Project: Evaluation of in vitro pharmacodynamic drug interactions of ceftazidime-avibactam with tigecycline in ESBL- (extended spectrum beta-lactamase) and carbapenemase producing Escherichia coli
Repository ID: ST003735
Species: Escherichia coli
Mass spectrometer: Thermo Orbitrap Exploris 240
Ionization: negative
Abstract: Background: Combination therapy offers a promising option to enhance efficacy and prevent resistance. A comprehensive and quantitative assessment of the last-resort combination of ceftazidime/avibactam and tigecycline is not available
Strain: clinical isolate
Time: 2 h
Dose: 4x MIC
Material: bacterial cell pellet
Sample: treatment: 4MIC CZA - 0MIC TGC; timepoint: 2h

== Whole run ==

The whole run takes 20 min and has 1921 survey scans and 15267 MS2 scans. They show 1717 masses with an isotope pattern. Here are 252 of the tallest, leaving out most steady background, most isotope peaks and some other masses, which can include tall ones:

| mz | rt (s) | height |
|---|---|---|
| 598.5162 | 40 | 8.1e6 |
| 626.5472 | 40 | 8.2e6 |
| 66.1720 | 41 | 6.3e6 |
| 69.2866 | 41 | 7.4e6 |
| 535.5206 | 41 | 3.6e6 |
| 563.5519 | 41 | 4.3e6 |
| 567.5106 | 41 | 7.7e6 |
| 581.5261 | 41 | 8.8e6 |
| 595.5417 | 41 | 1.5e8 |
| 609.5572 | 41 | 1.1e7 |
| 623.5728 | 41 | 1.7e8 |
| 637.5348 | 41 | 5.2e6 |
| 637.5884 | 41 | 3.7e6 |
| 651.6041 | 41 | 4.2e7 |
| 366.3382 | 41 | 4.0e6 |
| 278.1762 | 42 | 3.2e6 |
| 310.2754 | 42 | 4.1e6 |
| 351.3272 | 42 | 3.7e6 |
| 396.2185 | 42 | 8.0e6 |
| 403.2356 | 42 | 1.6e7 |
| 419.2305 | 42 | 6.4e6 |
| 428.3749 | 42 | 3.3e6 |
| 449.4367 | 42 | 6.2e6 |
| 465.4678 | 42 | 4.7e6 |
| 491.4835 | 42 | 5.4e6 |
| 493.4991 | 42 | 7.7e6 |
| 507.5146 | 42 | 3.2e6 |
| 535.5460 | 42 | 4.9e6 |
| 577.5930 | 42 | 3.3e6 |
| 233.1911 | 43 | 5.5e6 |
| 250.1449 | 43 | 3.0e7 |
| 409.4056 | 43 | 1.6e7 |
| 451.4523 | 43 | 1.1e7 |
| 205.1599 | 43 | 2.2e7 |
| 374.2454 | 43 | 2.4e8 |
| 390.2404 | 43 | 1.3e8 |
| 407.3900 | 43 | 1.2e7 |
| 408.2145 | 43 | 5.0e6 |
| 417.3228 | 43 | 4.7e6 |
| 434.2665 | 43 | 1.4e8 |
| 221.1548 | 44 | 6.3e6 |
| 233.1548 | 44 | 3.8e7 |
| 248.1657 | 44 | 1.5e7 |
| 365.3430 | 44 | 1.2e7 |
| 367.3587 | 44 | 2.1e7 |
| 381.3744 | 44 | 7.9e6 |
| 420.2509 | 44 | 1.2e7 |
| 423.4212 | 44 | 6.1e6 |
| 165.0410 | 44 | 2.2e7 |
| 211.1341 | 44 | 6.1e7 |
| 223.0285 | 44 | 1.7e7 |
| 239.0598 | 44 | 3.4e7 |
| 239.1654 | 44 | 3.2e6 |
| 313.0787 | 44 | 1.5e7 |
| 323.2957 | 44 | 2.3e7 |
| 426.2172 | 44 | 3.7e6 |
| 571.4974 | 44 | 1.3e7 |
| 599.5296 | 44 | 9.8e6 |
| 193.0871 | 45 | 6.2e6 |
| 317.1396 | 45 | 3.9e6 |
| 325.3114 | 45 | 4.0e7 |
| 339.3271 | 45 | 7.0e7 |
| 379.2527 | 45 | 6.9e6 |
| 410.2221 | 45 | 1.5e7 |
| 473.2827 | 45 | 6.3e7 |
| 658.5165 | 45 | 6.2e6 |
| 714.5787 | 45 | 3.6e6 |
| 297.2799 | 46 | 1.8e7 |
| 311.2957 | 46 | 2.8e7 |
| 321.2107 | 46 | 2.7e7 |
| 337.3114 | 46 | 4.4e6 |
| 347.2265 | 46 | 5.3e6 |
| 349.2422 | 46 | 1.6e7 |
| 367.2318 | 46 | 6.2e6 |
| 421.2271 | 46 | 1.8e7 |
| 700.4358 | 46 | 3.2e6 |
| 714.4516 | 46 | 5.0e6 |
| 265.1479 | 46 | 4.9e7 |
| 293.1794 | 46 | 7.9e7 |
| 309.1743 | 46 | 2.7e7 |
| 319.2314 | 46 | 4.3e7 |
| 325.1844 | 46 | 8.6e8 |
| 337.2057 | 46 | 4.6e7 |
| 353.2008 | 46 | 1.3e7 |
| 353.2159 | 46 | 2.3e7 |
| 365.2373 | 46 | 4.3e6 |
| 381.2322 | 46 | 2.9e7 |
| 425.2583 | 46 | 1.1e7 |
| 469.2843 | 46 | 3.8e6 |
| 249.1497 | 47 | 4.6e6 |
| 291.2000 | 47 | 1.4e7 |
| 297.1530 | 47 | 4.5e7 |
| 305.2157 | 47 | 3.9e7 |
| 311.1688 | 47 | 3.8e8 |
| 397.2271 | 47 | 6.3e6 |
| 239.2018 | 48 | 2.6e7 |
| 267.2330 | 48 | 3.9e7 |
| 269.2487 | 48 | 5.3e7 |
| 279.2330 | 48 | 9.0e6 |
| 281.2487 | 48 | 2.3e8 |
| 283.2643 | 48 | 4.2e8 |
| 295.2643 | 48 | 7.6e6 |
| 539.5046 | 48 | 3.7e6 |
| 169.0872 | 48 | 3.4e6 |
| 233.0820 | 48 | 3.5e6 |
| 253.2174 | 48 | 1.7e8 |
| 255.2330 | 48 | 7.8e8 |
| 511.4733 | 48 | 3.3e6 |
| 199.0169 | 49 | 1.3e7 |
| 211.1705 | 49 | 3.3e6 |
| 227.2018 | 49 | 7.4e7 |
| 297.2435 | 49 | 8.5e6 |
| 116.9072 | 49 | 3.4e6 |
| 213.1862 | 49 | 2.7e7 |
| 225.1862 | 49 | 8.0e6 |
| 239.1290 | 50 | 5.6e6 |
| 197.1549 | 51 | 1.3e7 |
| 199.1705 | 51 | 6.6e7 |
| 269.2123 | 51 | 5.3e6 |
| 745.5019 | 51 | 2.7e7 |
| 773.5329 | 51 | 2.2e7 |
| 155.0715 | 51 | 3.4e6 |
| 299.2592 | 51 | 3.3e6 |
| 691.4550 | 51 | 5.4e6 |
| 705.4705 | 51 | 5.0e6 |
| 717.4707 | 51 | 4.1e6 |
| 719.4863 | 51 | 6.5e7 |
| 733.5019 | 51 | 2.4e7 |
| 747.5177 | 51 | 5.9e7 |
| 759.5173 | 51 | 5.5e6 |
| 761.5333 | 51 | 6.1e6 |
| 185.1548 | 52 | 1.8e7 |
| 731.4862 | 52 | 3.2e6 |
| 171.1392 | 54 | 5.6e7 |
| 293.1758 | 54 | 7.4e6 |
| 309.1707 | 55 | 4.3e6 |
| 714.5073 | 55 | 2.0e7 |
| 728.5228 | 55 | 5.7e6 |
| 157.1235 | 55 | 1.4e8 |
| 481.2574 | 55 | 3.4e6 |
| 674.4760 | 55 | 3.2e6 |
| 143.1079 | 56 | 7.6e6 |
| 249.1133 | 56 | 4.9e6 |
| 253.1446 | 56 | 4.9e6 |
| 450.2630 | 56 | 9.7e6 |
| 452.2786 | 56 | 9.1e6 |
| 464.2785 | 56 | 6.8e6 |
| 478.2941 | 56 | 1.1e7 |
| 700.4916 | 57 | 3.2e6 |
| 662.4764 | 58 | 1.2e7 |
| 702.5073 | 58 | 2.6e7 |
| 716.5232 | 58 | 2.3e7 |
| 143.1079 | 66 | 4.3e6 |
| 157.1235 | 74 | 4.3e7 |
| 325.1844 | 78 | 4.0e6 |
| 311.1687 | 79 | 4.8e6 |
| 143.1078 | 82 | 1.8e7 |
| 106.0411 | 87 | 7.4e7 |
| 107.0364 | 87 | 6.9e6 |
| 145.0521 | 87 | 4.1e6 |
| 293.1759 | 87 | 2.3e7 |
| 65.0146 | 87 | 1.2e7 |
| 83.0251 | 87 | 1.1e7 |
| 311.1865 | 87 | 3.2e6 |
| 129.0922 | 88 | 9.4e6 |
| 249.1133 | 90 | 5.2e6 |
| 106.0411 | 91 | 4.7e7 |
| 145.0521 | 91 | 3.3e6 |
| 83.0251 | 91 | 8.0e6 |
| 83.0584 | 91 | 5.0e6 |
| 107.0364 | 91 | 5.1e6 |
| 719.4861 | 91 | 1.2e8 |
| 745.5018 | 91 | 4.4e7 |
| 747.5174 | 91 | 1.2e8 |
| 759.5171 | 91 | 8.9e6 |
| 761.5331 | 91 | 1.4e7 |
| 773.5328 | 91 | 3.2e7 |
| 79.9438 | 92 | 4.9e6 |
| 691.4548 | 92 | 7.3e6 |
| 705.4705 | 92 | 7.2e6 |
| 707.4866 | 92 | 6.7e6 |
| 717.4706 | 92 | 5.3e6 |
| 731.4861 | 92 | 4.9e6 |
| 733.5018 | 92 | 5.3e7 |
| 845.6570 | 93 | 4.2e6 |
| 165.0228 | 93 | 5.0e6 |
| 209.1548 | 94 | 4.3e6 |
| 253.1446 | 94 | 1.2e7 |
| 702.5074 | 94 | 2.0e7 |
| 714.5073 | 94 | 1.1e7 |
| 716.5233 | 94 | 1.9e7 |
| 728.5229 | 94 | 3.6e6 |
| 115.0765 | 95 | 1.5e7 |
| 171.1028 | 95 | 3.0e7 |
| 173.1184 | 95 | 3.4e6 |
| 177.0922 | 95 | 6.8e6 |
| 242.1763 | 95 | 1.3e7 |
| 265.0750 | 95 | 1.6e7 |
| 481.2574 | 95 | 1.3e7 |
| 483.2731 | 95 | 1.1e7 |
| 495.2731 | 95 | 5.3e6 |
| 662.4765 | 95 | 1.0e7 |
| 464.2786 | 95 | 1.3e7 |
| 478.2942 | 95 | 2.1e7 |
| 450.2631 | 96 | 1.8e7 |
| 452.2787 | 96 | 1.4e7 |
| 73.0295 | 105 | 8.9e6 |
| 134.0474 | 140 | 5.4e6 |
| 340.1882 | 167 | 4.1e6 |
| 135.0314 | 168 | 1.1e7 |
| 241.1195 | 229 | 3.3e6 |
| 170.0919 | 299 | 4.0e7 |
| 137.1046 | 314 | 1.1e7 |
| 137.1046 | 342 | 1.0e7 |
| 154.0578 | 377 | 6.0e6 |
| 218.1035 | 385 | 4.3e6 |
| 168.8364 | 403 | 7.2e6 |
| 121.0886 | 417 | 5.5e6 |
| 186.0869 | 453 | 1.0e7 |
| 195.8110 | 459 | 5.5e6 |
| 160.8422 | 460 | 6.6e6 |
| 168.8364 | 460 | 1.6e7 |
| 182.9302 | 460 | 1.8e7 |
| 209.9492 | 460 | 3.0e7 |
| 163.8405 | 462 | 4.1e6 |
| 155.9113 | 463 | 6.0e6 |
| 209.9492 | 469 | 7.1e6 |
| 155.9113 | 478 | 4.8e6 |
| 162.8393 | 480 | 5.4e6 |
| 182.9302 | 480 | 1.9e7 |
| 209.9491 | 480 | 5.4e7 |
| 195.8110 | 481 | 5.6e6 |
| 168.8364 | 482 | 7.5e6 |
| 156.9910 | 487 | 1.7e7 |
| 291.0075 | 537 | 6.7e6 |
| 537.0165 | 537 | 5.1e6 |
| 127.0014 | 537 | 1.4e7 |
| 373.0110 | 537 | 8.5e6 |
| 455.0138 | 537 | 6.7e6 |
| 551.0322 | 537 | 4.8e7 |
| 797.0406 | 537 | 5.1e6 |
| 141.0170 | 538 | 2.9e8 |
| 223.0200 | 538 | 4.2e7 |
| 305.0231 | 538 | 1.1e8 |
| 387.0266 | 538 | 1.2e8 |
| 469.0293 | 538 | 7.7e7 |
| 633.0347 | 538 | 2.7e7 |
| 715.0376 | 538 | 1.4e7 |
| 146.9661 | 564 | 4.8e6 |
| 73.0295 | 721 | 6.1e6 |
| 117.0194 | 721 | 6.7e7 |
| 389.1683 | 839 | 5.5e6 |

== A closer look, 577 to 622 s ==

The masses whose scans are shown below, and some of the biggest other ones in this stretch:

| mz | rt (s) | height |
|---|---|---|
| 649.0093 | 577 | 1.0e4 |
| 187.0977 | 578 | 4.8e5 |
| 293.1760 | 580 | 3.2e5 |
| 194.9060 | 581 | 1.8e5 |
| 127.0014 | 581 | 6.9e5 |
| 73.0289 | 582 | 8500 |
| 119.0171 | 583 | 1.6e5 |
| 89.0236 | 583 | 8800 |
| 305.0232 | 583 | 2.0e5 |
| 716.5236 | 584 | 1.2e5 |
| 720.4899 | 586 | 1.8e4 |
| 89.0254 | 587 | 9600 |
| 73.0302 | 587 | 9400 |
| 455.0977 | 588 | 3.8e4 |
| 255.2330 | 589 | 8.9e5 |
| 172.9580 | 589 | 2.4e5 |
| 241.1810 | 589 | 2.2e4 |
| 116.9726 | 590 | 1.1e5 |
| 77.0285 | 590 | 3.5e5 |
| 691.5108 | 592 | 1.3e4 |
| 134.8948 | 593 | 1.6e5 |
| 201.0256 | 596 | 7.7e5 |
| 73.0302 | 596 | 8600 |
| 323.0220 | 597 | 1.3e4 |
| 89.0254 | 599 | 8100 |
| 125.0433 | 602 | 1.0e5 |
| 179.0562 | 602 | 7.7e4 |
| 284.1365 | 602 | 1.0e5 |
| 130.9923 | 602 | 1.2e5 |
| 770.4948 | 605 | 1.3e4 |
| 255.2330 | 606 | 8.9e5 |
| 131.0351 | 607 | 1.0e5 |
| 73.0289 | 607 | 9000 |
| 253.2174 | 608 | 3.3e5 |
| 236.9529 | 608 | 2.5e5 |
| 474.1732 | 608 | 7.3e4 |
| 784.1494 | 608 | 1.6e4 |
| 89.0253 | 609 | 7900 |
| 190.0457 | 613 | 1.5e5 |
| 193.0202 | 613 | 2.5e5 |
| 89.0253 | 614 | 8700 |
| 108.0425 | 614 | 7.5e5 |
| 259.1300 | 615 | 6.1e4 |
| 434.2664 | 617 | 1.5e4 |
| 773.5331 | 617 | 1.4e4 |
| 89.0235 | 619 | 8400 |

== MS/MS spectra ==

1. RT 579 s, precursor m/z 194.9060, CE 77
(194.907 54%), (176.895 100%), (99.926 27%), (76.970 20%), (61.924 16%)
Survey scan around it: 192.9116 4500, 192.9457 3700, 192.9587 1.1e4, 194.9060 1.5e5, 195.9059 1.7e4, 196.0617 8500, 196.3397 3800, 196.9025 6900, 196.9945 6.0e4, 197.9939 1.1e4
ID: Reads as inorganic or metal-containing ion.

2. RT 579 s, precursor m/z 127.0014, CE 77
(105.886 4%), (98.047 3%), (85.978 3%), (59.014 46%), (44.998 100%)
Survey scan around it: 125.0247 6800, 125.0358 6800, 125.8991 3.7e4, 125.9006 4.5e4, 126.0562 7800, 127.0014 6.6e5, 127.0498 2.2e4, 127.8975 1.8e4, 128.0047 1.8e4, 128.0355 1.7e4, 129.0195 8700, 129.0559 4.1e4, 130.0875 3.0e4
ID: Likely salt cluster ion: C3H4O4Na-. This scan alone may not settle the call.

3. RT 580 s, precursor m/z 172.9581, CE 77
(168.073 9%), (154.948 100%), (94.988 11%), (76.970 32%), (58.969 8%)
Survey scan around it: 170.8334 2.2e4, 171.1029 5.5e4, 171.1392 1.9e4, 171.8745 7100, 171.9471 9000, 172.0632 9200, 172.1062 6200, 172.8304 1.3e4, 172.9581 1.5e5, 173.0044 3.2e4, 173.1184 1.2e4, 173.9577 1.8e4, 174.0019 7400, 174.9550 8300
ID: Ion formula probably C2H5O5S2-.
Assigned peaks: m/z 154.948 C2H3O4S2-; m/z 76.970 CHO2S-

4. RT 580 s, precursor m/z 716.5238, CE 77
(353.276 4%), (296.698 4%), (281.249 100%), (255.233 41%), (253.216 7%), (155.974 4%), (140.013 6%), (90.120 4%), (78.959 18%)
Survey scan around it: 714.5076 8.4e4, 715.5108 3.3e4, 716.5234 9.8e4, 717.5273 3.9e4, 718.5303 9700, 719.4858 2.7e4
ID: The fragments point to phosphatidylethanolamine: PE 16:0_18:1, C39H76NO8P, [M-H]-. Chain lengths come from the fragments; sn-positions and double-bond positions are open.
Assigned peaks: m/z 281.249 C18H33O2-; m/z 255.233 C16H31O2-; m/z 78.959 O3P-

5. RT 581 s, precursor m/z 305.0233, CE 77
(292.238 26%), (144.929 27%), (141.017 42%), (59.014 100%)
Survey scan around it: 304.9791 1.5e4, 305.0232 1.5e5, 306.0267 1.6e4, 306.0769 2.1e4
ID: Likely salt cluster ion: C8H12O8Na3-. This scan alone may not settle the call.

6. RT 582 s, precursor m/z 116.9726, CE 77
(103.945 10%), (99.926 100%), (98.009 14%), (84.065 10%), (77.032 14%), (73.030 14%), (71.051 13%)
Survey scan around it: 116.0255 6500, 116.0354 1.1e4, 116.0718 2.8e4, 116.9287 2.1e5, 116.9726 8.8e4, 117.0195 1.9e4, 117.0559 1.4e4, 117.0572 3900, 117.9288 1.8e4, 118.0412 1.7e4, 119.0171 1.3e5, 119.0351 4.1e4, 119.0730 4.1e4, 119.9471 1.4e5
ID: No formula scored well. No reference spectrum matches. The spectrum may be mixed.

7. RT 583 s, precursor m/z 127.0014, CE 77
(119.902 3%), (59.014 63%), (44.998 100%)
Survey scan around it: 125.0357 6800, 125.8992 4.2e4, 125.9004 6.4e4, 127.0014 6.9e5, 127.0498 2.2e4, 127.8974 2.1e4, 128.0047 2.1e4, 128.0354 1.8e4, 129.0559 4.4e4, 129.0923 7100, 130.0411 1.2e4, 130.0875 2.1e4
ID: Likely salt cluster ion: C3H4O4Na-. This scan alone may not settle the call.

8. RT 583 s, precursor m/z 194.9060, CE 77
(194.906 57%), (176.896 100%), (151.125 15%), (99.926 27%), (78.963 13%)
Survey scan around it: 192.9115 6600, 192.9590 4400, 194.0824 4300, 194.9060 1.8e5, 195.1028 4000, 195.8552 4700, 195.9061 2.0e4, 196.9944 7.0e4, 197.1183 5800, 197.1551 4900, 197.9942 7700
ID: Reads as inorganic or metal-containing ion.

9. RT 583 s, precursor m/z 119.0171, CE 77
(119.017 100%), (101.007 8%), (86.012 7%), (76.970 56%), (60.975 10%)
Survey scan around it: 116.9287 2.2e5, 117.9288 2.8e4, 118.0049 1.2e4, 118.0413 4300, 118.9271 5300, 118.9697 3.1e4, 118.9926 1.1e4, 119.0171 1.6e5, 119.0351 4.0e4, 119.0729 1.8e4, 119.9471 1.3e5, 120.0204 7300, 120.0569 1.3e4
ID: Ion formula probably C4H7O2S-. Likely class: Sulfonyls.
Assigned peaks: m/z 119.017 C4H7O2S- precursor; m/z 101.007 C4H5OS-; m/z 76.970 CHO2S-; m/z 60.975 CHOS-

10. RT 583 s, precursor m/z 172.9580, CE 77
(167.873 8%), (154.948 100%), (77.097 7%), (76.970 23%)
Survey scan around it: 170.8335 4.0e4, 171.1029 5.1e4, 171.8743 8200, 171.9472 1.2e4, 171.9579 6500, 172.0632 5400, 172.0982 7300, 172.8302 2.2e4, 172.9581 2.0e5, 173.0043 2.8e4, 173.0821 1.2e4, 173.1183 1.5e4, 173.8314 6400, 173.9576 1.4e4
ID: Ion formula probably C2H5O5S2-.
Assigned peaks: m/z 154.948 C2H3O4S2-; m/z 76.970 CHO2S-

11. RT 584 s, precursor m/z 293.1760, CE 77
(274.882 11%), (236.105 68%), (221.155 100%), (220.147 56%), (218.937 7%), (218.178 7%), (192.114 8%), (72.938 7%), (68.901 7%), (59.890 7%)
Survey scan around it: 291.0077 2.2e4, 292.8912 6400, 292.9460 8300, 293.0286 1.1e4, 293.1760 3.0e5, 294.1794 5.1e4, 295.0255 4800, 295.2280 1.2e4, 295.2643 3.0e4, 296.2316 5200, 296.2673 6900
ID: Tentative formulas, best first: C17H25O4-, score 0.86. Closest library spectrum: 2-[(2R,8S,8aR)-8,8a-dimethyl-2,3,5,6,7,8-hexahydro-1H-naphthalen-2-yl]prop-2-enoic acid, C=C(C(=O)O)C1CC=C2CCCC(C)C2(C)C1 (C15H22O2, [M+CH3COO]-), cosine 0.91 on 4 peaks; too weak to name it.

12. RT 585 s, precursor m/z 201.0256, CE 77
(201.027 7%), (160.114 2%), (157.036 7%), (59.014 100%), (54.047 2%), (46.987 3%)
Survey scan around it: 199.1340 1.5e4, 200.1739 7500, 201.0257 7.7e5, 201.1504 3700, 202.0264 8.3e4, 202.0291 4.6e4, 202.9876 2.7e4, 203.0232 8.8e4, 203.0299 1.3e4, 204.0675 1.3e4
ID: Tentative formulas, best first: C5H13O4S2-, score 0.15. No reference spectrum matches.

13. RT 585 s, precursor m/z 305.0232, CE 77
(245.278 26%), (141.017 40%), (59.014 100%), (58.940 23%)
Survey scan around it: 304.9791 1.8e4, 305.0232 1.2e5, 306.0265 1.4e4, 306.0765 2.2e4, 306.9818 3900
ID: Likely salt cluster ion: C8H12O8Na3-. This scan alone may not settle the call.

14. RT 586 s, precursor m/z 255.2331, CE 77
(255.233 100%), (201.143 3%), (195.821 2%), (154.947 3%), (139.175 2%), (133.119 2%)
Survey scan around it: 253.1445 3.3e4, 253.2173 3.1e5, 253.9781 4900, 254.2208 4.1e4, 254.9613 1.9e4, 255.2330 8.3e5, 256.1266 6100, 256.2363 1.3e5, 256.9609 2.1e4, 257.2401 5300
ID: Ion formula probably C16H31O2-. May be an in-source fragment.

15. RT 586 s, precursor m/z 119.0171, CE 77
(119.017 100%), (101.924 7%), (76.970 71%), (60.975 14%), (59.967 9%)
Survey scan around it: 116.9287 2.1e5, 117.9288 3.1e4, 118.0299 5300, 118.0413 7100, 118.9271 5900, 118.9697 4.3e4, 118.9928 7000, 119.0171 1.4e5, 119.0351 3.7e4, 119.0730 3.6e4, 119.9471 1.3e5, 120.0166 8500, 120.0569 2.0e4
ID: Ion formula probably C4H7O2S-. Likely class: Sulfonyls. The spectrum may be mixed.
Assigned peaks: m/z 119.017 C4H7O2S- precursor; m/z 76.970 CHO2S-; m/z 60.975 CHOS-

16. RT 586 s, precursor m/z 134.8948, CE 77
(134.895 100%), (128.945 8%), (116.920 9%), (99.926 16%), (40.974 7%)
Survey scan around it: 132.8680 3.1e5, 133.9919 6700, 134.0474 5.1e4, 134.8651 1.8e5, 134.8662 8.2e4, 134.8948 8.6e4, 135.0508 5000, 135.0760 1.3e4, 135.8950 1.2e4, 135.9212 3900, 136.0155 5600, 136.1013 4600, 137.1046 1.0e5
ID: Reads as inorganic or metal-containing ion. The spectrum may be mixed.

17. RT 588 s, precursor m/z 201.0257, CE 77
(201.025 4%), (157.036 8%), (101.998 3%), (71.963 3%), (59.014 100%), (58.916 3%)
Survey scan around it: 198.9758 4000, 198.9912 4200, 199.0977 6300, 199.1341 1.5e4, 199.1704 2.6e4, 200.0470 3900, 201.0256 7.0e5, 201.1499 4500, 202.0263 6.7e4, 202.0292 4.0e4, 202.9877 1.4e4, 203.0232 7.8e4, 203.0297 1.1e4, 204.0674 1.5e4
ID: Tentative formulas, best first: C5H5N4O5-, score 0.20. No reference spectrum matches.

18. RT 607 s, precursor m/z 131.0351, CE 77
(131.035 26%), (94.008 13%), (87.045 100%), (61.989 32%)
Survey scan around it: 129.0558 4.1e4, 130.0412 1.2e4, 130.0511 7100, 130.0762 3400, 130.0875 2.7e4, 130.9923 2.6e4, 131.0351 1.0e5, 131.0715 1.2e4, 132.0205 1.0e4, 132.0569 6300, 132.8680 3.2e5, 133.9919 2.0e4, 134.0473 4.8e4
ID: The ion is C5H7O4-.
Assigned peaks: m/z 131.035 C5H7O4- precursor; m/z 87.045 C4H7O2-

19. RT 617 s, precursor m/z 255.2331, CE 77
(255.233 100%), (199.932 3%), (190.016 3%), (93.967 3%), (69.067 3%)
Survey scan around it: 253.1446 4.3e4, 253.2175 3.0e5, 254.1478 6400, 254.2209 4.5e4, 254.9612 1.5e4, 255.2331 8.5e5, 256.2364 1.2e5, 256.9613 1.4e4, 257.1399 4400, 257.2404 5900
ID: Ion formula probably C16H31O2-. May be an in-source fragment.

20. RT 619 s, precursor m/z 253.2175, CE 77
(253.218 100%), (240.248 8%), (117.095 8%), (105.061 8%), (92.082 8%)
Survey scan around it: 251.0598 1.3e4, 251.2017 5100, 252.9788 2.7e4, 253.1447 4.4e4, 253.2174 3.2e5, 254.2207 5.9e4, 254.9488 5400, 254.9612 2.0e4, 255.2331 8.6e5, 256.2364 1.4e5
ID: Ion formula probably C16H29O2-. May be an in-source fragment.

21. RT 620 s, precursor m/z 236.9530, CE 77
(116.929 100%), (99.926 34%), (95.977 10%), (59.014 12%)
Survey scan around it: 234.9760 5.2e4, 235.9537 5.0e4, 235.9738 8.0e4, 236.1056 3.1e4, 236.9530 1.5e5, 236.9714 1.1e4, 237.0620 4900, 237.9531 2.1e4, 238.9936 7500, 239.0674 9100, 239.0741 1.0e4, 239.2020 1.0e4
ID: Reads as inorganic or metal-containing ion. This scan alone may not settle the call.

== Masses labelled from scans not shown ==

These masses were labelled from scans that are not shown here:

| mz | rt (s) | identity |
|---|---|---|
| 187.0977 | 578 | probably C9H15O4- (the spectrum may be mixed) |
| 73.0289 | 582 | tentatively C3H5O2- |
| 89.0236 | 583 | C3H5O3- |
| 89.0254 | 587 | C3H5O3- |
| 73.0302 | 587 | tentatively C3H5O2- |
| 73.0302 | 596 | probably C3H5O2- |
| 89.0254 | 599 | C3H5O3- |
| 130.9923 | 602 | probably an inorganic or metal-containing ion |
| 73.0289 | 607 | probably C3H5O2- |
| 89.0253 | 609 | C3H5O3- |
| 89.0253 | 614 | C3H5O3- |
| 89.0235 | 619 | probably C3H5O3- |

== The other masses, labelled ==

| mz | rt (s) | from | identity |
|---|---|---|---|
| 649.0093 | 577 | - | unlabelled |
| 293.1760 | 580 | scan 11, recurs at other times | unlabelled (perhaps background, or a peak's tail) |
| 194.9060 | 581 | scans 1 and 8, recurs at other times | probably an inorganic or metal-containing ion (perhaps background, or a peak's tail) |
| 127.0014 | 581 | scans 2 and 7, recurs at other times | probably a salt cluster ion (perhaps background, or a peak's tail) |
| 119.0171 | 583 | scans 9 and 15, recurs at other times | tentatively C4H7O2S- (perhaps background, or a peak's tail) |
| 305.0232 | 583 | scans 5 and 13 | probably a salt cluster ion |
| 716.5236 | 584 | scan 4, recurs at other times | PE 16:0_18:1, C39H76NO8P [M-H]- (perhaps background, or a peak's tail) |
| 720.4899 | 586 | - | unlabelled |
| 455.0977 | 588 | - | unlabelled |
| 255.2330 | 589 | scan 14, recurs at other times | tentatively C16H31O2- (perhaps background, or a peak's tail) |
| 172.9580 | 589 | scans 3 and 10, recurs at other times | tentatively C2H5O5S2- (perhaps background, or a peak's tail) |
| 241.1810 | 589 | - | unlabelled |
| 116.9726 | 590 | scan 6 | unlabelled |
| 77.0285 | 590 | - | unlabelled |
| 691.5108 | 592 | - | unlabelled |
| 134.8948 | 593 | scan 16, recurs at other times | probably an inorganic or metal-containing ion (perhaps background, or a peak's tail) |
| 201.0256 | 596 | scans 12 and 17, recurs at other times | unlabelled (perhaps background, or a peak's tail) |
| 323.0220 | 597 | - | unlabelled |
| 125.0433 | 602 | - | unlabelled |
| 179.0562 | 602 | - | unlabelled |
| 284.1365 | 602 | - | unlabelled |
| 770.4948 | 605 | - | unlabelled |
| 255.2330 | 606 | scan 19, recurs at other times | tentatively C16H31O2- (perhaps background, or a peak's tail) |
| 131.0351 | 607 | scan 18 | C5H7O4- |
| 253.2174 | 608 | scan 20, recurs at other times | tentatively C16H29O2- (perhaps background, or a peak's tail) |
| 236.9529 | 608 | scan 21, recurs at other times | probably an inorganic or metal-containing ion (perhaps background, or a peak's tail) |
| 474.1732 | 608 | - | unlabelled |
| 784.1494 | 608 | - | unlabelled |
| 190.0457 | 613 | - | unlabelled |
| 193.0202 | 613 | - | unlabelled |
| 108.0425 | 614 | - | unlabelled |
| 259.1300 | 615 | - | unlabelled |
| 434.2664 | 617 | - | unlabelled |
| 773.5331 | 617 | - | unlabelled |